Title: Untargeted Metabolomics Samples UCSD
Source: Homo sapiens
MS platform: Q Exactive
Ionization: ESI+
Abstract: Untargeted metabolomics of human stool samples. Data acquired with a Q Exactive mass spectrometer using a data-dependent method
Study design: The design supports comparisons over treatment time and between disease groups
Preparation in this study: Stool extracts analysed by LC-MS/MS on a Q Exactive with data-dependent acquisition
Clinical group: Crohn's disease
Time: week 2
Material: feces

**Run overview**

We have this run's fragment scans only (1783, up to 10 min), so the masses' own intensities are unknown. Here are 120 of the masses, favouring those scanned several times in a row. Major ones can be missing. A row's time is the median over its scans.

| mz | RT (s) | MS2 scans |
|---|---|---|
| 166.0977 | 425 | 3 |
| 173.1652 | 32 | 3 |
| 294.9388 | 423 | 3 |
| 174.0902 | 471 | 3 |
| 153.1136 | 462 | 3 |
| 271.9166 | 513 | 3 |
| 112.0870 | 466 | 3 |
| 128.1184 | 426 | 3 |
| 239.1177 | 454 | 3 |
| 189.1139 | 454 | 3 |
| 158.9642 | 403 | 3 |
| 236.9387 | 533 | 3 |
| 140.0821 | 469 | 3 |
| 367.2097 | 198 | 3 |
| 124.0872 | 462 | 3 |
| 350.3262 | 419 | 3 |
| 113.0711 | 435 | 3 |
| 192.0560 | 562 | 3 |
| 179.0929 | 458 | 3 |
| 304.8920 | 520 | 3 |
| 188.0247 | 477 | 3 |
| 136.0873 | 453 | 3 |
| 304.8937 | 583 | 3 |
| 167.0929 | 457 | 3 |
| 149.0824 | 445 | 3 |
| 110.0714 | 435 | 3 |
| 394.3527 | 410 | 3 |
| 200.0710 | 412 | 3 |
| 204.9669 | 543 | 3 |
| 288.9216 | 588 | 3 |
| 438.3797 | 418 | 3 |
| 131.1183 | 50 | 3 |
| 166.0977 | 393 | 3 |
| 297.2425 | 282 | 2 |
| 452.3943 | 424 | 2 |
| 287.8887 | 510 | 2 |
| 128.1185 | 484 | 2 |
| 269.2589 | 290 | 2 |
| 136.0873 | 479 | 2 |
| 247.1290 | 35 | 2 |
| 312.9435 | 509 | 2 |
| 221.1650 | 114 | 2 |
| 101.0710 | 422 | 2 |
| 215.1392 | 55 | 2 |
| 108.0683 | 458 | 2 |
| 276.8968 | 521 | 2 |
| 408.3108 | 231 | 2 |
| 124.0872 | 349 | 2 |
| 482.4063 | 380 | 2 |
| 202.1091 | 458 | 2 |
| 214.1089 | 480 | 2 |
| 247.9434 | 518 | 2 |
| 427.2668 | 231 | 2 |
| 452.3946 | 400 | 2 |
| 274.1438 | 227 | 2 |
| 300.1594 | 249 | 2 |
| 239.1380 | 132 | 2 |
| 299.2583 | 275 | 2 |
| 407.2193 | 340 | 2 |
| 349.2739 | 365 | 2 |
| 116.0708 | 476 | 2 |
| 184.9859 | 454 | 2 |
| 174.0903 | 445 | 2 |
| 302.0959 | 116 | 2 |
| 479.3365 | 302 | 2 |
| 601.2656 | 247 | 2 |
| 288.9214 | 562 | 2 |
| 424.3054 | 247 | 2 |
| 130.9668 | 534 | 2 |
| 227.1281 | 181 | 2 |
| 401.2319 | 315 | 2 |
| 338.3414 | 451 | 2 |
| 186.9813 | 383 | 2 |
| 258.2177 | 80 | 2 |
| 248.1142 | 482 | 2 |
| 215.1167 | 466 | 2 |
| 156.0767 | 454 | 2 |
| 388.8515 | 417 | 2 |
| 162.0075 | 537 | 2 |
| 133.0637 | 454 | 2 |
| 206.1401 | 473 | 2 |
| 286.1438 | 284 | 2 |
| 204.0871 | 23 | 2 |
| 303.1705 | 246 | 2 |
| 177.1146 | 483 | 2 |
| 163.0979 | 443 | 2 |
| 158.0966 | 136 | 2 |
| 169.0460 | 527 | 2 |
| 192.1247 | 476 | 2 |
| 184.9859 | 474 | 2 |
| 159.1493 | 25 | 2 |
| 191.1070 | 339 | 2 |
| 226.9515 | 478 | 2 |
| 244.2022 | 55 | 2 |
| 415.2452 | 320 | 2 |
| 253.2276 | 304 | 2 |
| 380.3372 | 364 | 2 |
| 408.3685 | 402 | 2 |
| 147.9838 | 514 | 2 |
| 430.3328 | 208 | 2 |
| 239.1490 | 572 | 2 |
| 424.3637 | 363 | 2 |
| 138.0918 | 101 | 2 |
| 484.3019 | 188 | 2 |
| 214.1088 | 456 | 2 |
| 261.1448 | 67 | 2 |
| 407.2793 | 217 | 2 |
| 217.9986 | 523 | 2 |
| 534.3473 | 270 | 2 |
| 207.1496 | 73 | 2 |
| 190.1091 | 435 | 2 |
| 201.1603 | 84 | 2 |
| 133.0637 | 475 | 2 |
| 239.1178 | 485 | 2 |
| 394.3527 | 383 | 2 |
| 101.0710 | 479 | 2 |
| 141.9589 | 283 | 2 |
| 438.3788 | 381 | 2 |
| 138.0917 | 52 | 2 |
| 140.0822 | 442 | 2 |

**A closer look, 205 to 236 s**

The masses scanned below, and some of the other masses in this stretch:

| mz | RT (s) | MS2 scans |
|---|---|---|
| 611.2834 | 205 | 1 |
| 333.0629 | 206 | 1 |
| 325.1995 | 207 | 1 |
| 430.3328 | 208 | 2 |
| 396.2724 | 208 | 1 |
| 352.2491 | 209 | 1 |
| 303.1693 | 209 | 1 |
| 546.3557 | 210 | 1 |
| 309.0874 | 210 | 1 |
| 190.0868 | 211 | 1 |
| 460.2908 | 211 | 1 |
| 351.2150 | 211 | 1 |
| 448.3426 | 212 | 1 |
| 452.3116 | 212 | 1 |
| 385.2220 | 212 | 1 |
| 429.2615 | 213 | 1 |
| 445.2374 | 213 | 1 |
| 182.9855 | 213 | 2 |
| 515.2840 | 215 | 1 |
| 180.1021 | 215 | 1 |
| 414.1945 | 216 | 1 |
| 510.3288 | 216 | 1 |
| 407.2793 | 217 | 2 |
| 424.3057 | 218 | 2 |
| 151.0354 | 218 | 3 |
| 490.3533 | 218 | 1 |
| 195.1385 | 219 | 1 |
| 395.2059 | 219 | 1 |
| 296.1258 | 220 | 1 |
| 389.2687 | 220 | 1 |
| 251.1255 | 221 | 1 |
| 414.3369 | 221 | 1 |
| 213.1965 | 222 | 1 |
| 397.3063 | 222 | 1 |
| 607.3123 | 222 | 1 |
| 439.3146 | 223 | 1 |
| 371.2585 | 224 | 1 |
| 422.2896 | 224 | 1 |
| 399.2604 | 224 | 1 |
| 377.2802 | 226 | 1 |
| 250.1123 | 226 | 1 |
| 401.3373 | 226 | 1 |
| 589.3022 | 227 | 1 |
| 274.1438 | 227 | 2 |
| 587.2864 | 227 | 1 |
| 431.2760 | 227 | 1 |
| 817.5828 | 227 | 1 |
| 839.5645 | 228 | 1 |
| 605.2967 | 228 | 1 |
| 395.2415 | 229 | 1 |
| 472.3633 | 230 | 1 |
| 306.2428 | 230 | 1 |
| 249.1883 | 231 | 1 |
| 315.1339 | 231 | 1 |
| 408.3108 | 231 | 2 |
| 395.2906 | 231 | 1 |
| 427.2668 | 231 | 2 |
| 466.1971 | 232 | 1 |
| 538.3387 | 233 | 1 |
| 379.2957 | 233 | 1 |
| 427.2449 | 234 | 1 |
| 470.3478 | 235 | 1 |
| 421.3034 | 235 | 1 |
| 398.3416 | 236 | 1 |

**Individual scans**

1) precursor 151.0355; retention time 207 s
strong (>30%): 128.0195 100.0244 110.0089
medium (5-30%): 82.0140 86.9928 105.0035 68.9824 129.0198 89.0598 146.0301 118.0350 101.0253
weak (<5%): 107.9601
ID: Likely magnesium adduct ion: MgC5H7N2O2+.

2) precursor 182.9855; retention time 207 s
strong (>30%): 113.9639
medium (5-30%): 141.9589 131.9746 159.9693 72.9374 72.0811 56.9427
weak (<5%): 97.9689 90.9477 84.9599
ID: Likely inorganic or metal-containing ion.

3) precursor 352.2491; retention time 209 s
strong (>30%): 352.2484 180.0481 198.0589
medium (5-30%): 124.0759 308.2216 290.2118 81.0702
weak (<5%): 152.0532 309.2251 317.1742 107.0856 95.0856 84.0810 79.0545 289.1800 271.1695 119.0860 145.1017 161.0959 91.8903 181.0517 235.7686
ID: Best ion formula, uncertain: C20H34NO4+. A better scan would help confirm this.

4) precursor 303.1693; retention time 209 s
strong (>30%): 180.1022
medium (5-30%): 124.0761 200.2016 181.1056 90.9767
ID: Best ion formula, uncertain: C17H23N2O3+.
Peak formulas, by exact mass: m/z 124.0761 C7H10NO+ loss of C10H13NO2; m/z 180.1022 C10H14NO2+ loss of C7H9NO

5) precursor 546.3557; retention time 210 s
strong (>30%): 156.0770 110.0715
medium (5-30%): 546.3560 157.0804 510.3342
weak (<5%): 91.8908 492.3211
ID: Likely formula C30H47N3O6 ([M+H]+, ion C30H48N3O6+). Class: Steroids and steroid derivatives.
Peak formulas, by exact mass: m/z 110.0715 C5H8N3+; m/z 156.0770 C6H10N3O2+; m/z 492.3211 C30H42N3O3+ loss of 3 H2O; m/z 510.3342 C30H44N3O4+ loss of 2 H2O; m/z 546.3560 precursor
Candidates for C30H47N3O6 [M+H]+, with the chance of each: His-CA, CC(CCC(=O)NC(Cc1cnc[nH]1)C(=O)O)C1CCC2C3C(O)CC4CC(O)CCC4(C)C3CC(O)C12C (0.14); His-bMCA, CC(CCC(=O)NC(Cc1cnc[nH]1)C(=O)O)C1CCC2C3C(O)C(O)C4CC(O)CCC4(C)C3CCC12C (in silico) (0.08); not listed (0.78)

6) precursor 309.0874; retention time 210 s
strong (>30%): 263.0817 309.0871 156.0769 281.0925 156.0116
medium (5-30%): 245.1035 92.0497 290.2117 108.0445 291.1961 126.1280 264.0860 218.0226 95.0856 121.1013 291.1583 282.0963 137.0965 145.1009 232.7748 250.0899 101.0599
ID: Likely Flazin, O=C(O)c1cc2c([nH]c3ccccc32)c(-c2ccc(CO)o2)n1 (C17H12N2O4, [M+H]+). A better scan would help confirm this.
Peak formulas, by exact mass: m/z 92.0497 C6H6N+; m/z 108.0445 C6H6NO+; m/z 263.0817 C16H11N2O2+ loss of CH2O2; m/z 281.0925 C16H13N2O3+ loss of CO; m/z 309.0871 precursor
Candidates for C17H12N2O4 [M+H]+, with the chance of each: Flazin, O=C(O)c1cc2c([nH]c3ccccc32)c(-c2ccc(CO)o2)n1 (0.75); not listed (0.25)

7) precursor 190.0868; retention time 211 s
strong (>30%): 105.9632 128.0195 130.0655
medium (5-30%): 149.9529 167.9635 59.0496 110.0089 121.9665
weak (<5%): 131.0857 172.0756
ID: Best ion formula, uncertain: C11H12NO2+. This spectrum alone may not be enough to confirm it. Much of the strong signal is not assigned to this ion.

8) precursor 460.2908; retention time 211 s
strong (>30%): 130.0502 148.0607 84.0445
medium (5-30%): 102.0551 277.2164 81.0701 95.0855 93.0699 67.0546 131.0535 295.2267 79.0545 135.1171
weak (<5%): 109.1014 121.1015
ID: Likely formula C23H41NO8 ([M+H]+, ion C23H42NO8+). Class: Carboxylic acids and derivatives.
Peak formulas, by exact mass: m/z 67.0546 C5H7+; m/z 79.0545 C6H7+; m/z 81.0701 C6H9+; m/z 84.0445 C4H6NO+; m/z 93.0699 C7H9+; m/z 95.0855 C7H11+; m/z 102.0551 C4H8NO2+; m/z 109.1014 C8H13+; m/z 121.1015 C9H13+; m/z 130.0502 C5H8NO3+; m/z 135.1171 C10H15+; m/z 148.0607 C5H10NO4+; m/z 277.2164 C18H29O2+ loss of C5H13NO6; m/z 295.2267 C18H31O3+ loss of C5H11NO5

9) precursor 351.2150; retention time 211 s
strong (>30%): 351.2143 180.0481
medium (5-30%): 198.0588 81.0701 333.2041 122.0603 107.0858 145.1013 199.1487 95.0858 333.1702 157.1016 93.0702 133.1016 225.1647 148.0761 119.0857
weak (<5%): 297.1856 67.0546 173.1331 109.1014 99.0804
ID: Best ion formula, uncertain: C18H32NaO5+. This spectrum alone may not be enough to confirm it.
Peak formulas, by exact mass: m/z 67.0546 C5H7+; m/z 81.0701 C6H9+; m/z 93.0702 C7H9+; m/z 95.0858 C7H11+; m/z 99.0804 C6H11O+; m/z 107.0858 C8H11+; m/z 109.1014 C8H13+; m/z 119.0857 C9H11+; m/z 133.1016 C10H13+; m/z 145.1013 C11H13+; m/z 157.1016 C12H13+; m/z 173.1331 C13H17+; m/z 199.1487 C15H19+; m/z 225.1647 C17H21+; m/z 333.2041 C18H30NaO4+ loss of H2O; m/z 351.2143 precursor

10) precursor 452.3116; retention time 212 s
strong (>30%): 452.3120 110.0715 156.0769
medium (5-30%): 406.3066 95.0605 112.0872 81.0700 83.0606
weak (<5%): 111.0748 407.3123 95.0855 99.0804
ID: Level 3: related to FA 18:2 amide of histidine, with +H2O2 (+34.0055 Da). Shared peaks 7, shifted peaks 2. Formula C24H41N3O5, [M+H]+. Most simply two hydroxyls across a double bond, position undetermined. The scaffold is a hypothesis.
Peak formulas, by exact mass: m/z 81.0700 C6H9+; m/z 83.0606 C4H7N2+; m/z 95.0605 C5H7N2+; m/z 95.0855 C7H11+; m/z 110.0715 C5H8N3+; m/z 112.0872 C5H10N3+; m/z 156.0769 C6H10N3O2+; m/z 406.3066 C23H40N3O3+ loss of CH2O2; m/z 452.3120 precursor

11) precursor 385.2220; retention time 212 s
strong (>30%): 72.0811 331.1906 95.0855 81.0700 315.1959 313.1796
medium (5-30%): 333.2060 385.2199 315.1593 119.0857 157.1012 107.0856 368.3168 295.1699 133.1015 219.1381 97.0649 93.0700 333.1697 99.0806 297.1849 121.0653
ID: Losses from the precursor: 3 H2O to 331.1906. By mass alone: 157.1012 C12H13+, 133.1015 C10H13+, 121.0653 C8H9O+, 119.0857 C9H11+, 107.0856 C8H11+, 99.0806 C6H11O+, 97.0649 C6H9O+, 95.0855 C7H11+, 93.0700 C7H9+, 81.0700 C6H9+, 72.0811 C4H10N+. No formula scored well. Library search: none.

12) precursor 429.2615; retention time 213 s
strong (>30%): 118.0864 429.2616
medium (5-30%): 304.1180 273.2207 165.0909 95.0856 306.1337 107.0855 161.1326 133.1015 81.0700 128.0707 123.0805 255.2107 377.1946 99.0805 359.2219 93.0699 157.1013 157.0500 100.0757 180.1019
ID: Best ion formula, uncertain: C24H38NaO5+. A better scan would help confirm this.

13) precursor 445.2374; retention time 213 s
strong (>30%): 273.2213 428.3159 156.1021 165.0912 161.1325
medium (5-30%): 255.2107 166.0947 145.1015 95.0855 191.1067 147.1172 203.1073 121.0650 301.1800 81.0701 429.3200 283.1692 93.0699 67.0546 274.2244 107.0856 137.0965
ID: By mass alone: 161.1325 C12H17+, 156.1021 C8H14NO2+, 147.1172 C11H15+, 145.1015 C11H13+, 137.0965 C9H13O+, 121.0650 C8H9O+, 107.0856 C8H11+, 95.0855 C7H11+, 93.0699 C7H9+, 81.0701 C6H9+, 67.0546 C5H7+. No formula scored well. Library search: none.

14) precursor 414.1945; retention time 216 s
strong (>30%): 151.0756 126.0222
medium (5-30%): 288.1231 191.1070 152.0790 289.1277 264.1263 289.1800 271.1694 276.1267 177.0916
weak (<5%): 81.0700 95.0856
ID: Likely formula C20H31NO6S ([M+H]+, ion C20H32NO6S+). Class: Benzopyrans.
Peak formulas, by exact mass: m/z 81.0700 C6H9+; m/z 95.0856 C7H11+; m/z 126.0222 C2H8NO3S+; m/z 151.0756 C9H11O2+; m/z 177.0916 C11H13O2+; m/z 191.1070 C12H15O2+; m/z 264.1263 C11H22NO4S+ loss of C9H10O2; m/z 271.1694 C18H23O2+; m/z 276.1267 C12H22NO4S+ loss of C8H10O2; m/z 289.1800 C18H25O3+ loss of C2H7NO3S
Candidates for C20H31NO6S [M+H]+, with the chance of each: Cc1c(O)cc2c(c1C)OC(C)(CCCC(C)C(=O)NCCS(=O)(=O)O)CC2 (in silico) (0.23); not listed (0.77)

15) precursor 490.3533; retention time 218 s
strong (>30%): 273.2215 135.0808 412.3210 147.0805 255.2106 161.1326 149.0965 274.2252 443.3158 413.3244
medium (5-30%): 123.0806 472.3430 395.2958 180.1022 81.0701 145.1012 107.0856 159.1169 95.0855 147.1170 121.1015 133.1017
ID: The ion is C29H48NO5+. Class: Steroids and steroid derivatives.
Peak formulas, by exact mass: m/z 81.0701 C6H9+; m/z 95.0855 C7H11+; m/z 107.0856 C8H11+; m/z 121.1015 C9H13+; m/z 123.0806 C8H11O+; m/z 133.1017 C10H13+; m/z 135.0808 C9H11O+; m/z 145.1012 C11H13+; m/z 147.0805 C10H11O+; m/z 147.1170 C11H15+; m/z 149.0965 C10H13O+; m/z 159.1169 C12H15+; m/z 161.1326 C12H17+; m/z 180.1022 C10H14NO2+; m/z 255.2106 C19H27+; m/z 273.2215 C19H29O+; m/z 395.2958 C27H39O2+; m/z 412.3210 C27H42NO2+ loss of C2H6O3; m/z 443.3158 C28H43O4+ loss of CH5NO; m/z 472.3430 C29H46NO4+ loss of H2O

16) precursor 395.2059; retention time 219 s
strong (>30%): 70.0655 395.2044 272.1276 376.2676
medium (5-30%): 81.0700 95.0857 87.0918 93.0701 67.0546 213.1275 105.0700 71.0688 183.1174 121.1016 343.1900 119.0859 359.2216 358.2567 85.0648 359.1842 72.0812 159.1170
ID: Losses from the precursor: 2 H2O to 359.1842. By mass alone: 159.1170 C12H15+, 121.1016 C9H13+, 119.0859 C9H11+, 105.0700 C8H9+, 95.0857 C7H11+, 93.0701 C7H9+, 87.0918 C4H11N2+, 85.0648 C5H9O+, 81.0700 C6H9+, 72.0812 C4H10N+, 70.0655 C4H8N+, 67.0546 C5H7+. Often a marker: 70.0655 (proline immonium); isomers are possible. No formula scored well. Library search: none.

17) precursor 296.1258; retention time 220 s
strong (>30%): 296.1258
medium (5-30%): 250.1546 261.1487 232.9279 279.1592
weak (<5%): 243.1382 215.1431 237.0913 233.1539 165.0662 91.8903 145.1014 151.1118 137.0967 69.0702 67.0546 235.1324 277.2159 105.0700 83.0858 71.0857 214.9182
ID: Best ion formula, uncertain: C16H19NNaO3+. Another ion of the same compound would help confirm this.

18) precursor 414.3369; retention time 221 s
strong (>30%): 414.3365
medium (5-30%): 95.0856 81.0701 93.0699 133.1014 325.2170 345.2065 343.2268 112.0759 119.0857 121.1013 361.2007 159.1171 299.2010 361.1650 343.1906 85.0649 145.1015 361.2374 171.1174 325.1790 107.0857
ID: The ion is C27H44NO2+.
Peak formulas, by exact mass: m/z 81.0701 C6H9+; m/z 85.0649 C5H9O+; m/z 93.0699 C7H9+; m/z 95.0856 C7H11+; m/z 107.0857 C8H11+; m/z 112.0759 C6H10NO+; m/z 119.0857 C9H11+; m/z 121.1013 C9H13+; m/z 133.1014 C10H13+; m/z 145.1015 C11H13+; m/z 159.1171 C12H15+; m/z 171.1174 C13H15+; m/z 299.2010 C20H27O2+ loss of C7H17N; m/z 414.3365 precursor

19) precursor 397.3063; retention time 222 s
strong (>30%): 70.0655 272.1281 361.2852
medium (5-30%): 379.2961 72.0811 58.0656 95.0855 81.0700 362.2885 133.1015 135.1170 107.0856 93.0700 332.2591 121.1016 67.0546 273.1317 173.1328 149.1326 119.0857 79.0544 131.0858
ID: The ion is C22H41N2O4+.
Peak formulas, by exact mass: m/z 58.0656 C3H8N+; m/z 67.0546 C5H7+; m/z 70.0655 C4H8N+; m/z 72.0811 C4H10N+; m/z 79.0544 C6H7+; m/z 81.0700 C6H9+; m/z 93.0700 C7H9+; m/z 95.0855 C7H11+; m/z 107.0856 C8H11+; m/z 119.0857 C9H11+; m/z 121.1016 C9H13+; m/z 131.0858 C10H11+; m/z 133.1015 C10H13+; m/z 135.1170 C10H15+; m/z 149.1326 C11H17+; m/z 173.1328 C13H17+; m/z 332.2591 C21H34NO2+; m/z 361.2852 C22H37N2O2+ loss of 2 H2O; m/z 379.2961 C22H39N2O3+ loss of H2O

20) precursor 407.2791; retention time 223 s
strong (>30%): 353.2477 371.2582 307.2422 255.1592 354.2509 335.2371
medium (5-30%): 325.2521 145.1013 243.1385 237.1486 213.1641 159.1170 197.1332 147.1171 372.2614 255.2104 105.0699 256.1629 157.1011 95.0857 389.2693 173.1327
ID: [M+H]+ of C24H38O5. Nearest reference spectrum 3-alpha-7-beta-12-keto, CC(CCC(=O)O)C1CCC2C3C(O)CC4CC(O)CCC4(C)C3CC(=O)C12C; the fit is partial, so an isomer is as likely.
Peak formulas, by exact mass: m/z 95.0857 C7H11+; m/z 105.0699 C8H9+; m/z 145.1013 C11H13+; m/z 147.1171 C11H15+; m/z 157.1011 C12H13+; m/z 159.1170 C12H15+; m/z 173.1327 C13H17+; m/z 197.1332 C15H17+; m/z 213.1641 C16H21+ loss of C8H18O5; m/z 307.2422 C23H31+; m/z 325.2521 C23H33O+; m/z 335.2371 C24H31O+; m/z 353.2477 C24H33O2+ loss of 3 H2O; m/z 371.2582 C24H35O3+ loss of 2 H2O; m/z 389.2693 C24H37O4+ loss of H2O

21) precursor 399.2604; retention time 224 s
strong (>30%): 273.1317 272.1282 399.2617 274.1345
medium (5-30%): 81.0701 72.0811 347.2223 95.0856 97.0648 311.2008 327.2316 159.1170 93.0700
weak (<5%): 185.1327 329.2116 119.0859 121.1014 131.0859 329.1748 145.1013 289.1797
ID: By mass alone: 159.1170 C12H15+, 97.0648 C6H9O+, 95.0856 C7H11+, 93.0700 C7H9+, 81.0701 C6H9+, 72.0811 C4H10N+. No formula scored well. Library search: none.

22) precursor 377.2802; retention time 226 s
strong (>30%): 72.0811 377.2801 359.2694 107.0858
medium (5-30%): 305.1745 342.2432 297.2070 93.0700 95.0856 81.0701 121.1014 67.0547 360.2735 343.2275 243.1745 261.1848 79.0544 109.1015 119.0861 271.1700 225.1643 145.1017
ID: Likely formula C22H36N2O3 ([M+H]+, ion C22H37N2O3+).
Peak formulas, by exact mass: m/z 67.0547 C5H7+; m/z 72.0811 C4H10N+; m/z 79.0544 C6H7+; m/z 81.0701 C6H9+; m/z 93.0700 C7H9+; m/z 95.0856 C7H11+; m/z 107.0858 C8H11+; m/z 109.1015 C8H13+; m/z 119.0861 C9H11+; m/z 121.1014 C9H13+; m/z 145.1017 C11H13+; m/z 243.1745 C17H23O+ loss of C5H14N2O2; m/z 261.1848 C17H25O2+ loss of C5H12N2O; m/z 342.2432 C22H32NO2+ loss of H2O + NH3; m/z 359.2694 C22H35N2O2+ loss of H2O; m/z 377.2801 precursor

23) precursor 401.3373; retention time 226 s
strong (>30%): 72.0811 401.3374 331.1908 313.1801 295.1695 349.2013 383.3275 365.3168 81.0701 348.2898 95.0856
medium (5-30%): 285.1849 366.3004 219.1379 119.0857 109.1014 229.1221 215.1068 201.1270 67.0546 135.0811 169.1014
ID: Likely formula C22H44N2O4 ([M+H]+, ion C22H45N2O4+). A better scan would help confirm this.
Peak formulas, by exact mass: m/z 67.0546 C5H7+; m/z 72.0811 C4H10N+; m/z 81.0701 C6H9+; m/z 95.0856 C7H11+; m/z 109.1014 C8H13+; m/z 119.0857 C9H11+; m/z 135.0811 C9H11O+; m/z 169.1014 C13H13+; m/z 201.1270 C14H17O+; m/z 219.1379 C14H19O2+; m/z 348.2898 C22H38NO2+ loss of 2 H2O + NH3; m/z 365.3168 C22H41N2O2+ loss of 2 H2O; m/z 366.3004 C22H40NO3+ loss of H2O + NH3; m/z 383.3275 C22H43N2O3+ loss of H2O; m/z 401.3374 precursor

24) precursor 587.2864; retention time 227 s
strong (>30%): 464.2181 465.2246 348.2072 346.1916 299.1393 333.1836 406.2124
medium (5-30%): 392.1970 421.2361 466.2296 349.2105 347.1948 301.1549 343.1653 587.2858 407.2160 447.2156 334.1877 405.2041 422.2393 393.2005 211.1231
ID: Likely formula C33H38N4O6 ([M+H]+, ion C33H39N4O6+). Class: Tetrapyrroles and derivatives.
Peak formulas, by exact mass: m/z 211.1231 C14H15N2+; m/z 299.1393 C17H19N2O3+; m/z 301.1549 C17H21N2O3+; m/z 333.1836 C21H23N3O+•; m/z 343.1653 C19H23N2O4+; m/z 346.1916 C22H24N3O+; m/z 348.2072 C22H26N3O+; m/z 392.1970 C23H26N3O3+ loss of C10H13NO3; m/z 405.2041 C21H29N2O6+ loss of C12H10N2; m/z 406.2124 C24H28N3O3+ loss of C9H11NO3; m/z 464.2181 C26H30N3O5+ loss of C7H9NO; m/z 465.2246 C26H31N3O5+•; m/z 587.2858 precursor
Candidates for C33H38N4O6 [M+H]+, with the chance of each: C=CC1=C(C)C(Cc2[nH]c(C=c3[nH]c(=CC4=NC(=O)C(C)C4=CC)c(C)c3CCC(=O)O)c(CCC(=O)O)c2C)NC1=O (0.22); not listed (0.78)

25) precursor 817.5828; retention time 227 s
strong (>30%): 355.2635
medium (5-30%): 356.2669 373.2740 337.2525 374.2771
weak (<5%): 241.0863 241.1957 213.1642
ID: The ion is C48H81O10+. Class: Steroids and steroid derivatives.
Peak formulas, by exact mass: m/z 213.1642 C16H21+; m/z 241.0863 C15H13O3+; m/z 241.1957 C18H25+; m/z 337.2525 C24H33O+; m/z 355.2635 C24H35O2+; m/z 373.2740 C24H37O3+

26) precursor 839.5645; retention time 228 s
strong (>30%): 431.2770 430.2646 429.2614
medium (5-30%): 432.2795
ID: The ion is C48H80NaO10+. Class: Steroids and steroid derivatives.
Peak formulas, by exact mass: m/z 429.2614 C24H38NaO5+; m/z 431.2770 C24H40NaO5+

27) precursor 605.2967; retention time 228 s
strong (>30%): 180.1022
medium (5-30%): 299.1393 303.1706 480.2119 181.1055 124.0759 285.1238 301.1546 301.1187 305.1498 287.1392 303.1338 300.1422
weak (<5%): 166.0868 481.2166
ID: Likely formula C33H40N4O7 ([M+H]+, ion C33H41N4O7+). Class: Tetrapyrroles and derivatives.
Peak formulas, by exact mass: m/z 124.0759 C7H10NO+; m/z 166.0868 C9H12NO2+; m/z 180.1022 C10H14NO2+; m/z 285.1238 C16H17N2O3+; m/z 287.1392 C16H19N2O3+; m/z 299.1393 C17H19N2O3+; m/z 301.1187 C16H17N2O4+; m/z 301.1546 C17H21N2O3+; m/z 303.1338 C16H19N2O4+; m/z 303.1706 C17H23N2O3+; m/z 305.1498 C16H21N2O4+; m/z 480.2119 C26H30N3O6+ loss of C7H11NO

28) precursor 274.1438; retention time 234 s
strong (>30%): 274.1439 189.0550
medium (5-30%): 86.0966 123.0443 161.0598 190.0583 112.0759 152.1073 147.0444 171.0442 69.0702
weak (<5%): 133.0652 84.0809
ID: [M+H]+ of C16H19NO3; best candidate, uncertain: O=C(C=CC=Cc1ccc(O)c(O)c1)N1CCCCC1. Class: Piperidines.
Peak formulas, by exact mass: m/z 69.0702 C5H9+; m/z 84.0809 C5H10N+ loss of C11H10O3; m/z 86.0966 C5H12N+ loss of C11H8O3; m/z 112.0759 C6H10NO+ loss of C10H10O2; m/z 123.0443 C7H7O2+ loss of C9H13NO; m/z 133.0652 C9H9O+ loss of C7H11NO2; m/z 147.0444 C9H7O2+ loss of C7H13NO; m/z 152.1073 C9H14NO+ loss of C7H6O2; m/z 161.0598 C10H9O2+ loss of C6H11NO; m/z 171.0442 C11H7O2+ loss of C5H13NO; m/z 189.0550 C11H9O3+ loss of C5H11N; m/z 274.1439 precursor
Candidates for C16H19NO3 [M+H]+, with the chance of each: O=C(C=CC=Cc1ccc(O)c(O)c1)N1CCCCC1 (0.66); not listed (0.34)

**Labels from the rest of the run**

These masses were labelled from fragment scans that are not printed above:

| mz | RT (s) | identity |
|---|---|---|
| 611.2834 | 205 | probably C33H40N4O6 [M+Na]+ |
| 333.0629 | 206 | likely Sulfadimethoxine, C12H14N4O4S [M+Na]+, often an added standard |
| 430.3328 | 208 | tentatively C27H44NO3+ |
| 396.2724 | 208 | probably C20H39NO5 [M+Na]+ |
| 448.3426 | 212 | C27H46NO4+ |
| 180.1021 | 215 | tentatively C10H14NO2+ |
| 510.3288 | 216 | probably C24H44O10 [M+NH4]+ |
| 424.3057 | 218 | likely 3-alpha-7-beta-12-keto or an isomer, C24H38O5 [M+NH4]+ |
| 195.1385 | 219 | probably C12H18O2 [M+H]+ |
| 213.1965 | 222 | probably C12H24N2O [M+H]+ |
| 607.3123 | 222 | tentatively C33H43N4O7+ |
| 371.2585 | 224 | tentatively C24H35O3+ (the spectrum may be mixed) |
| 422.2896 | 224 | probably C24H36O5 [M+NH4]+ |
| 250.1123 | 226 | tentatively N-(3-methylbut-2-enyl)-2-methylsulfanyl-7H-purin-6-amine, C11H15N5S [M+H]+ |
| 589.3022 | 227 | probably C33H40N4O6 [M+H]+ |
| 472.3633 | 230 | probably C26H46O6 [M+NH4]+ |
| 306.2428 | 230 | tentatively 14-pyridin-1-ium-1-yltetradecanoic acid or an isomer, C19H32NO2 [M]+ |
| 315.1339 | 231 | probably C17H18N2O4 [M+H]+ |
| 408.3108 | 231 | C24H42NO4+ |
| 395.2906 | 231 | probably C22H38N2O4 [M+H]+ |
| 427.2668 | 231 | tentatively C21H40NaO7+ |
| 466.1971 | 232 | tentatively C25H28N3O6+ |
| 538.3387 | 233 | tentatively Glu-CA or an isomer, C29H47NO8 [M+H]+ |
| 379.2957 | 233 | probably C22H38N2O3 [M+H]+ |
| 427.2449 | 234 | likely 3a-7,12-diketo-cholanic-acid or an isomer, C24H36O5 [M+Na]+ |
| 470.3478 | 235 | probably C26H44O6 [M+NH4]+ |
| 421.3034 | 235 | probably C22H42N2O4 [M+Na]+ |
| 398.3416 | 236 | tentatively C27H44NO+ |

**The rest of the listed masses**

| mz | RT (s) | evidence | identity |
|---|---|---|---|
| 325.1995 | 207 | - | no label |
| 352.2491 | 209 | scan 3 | tentatively C20H34NO4+ |
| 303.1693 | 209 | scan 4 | tentatively C17H23N2O3+ |
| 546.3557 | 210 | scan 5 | probably C30H47N3O6 [M+H]+ |
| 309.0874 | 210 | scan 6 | likely Flazin, C17H12N2O4 [M+H]+ |
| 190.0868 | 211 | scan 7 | tentatively C11H12NO2+ (the spectrum may be mixed) |
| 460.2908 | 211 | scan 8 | probably C23H41NO8 [M+H]+ |
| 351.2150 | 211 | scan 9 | tentatively C18H32NaO5+ |
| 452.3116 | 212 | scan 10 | probably C24H41N3O5 [M+H]+ |
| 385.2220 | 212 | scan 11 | no label |
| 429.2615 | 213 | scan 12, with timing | probably [M+Na]+ of the molecule that gives 424.3057 (likely 3-alpha-7-beta-12-keto or an isomer) |
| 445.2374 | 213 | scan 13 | no label |
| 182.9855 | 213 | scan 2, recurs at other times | probably an inorganic or metal-containing ion (perhaps background, or a peak's tail) |
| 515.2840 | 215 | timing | probably [M+Na]+ of the molecule that gives 510.3288 (C24H44O10) |
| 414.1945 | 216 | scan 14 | probably C20H31NO6S [M+H]+ |
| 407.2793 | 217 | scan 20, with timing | probably [M+H]+ of the molecule that gives 424.3057 (likely 3-alpha-7-beta-12-keto or an isomer) |
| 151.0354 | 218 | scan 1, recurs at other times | probably a magnesium adduct ion (perhaps background, or a peak's tail) |
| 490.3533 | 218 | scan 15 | C29H48NO5+ |
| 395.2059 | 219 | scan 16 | no label |
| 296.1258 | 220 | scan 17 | tentatively C16H19NNaO3+ |
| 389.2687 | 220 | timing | probably [M+H-H2O]+ of the molecule that gives 424.3057 (likely 3-alpha-7-beta-12-keto or an isomer) |
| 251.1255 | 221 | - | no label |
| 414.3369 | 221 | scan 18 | C27H44NO2+ |
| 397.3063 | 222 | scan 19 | C22H41N2O4+ |
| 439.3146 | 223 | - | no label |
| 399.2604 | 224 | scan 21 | no label |
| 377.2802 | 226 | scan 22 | probably C22H36N2O3 [M+H]+ |
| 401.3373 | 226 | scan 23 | probably C22H44N2O4 [M+H]+ |
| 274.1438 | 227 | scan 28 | tentatively O=C(C=CC=Cc1ccc(O)c(O)c1)N1CCCCC1, C16H19NO3 [M+H]+ |
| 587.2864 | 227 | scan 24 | probably C33H38N4O6 [M+H]+ |
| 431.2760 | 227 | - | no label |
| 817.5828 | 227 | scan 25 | C48H81O10+ |
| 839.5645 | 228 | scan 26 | C48H80NaO10+ |
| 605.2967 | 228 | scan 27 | probably C33H40N4O7 [M+H]+ |
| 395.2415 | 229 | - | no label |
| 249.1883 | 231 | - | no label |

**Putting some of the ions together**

- At 216 s, 2 masses probably come from one molecule, C24H44O10: 510.3288 [M+NH4]+ and 515.2840 [M+Na]+.
- At 218 s, 4 masses probably come from one molecule, likely 3-alpha-7-beta-12-keto or an isomer (C24H38O5): 424.3057 [M+NH4]+, 407.2793 [M+H]+, 429.2615 [M+Na]+ and 389.2687 [M+H-H2O]+.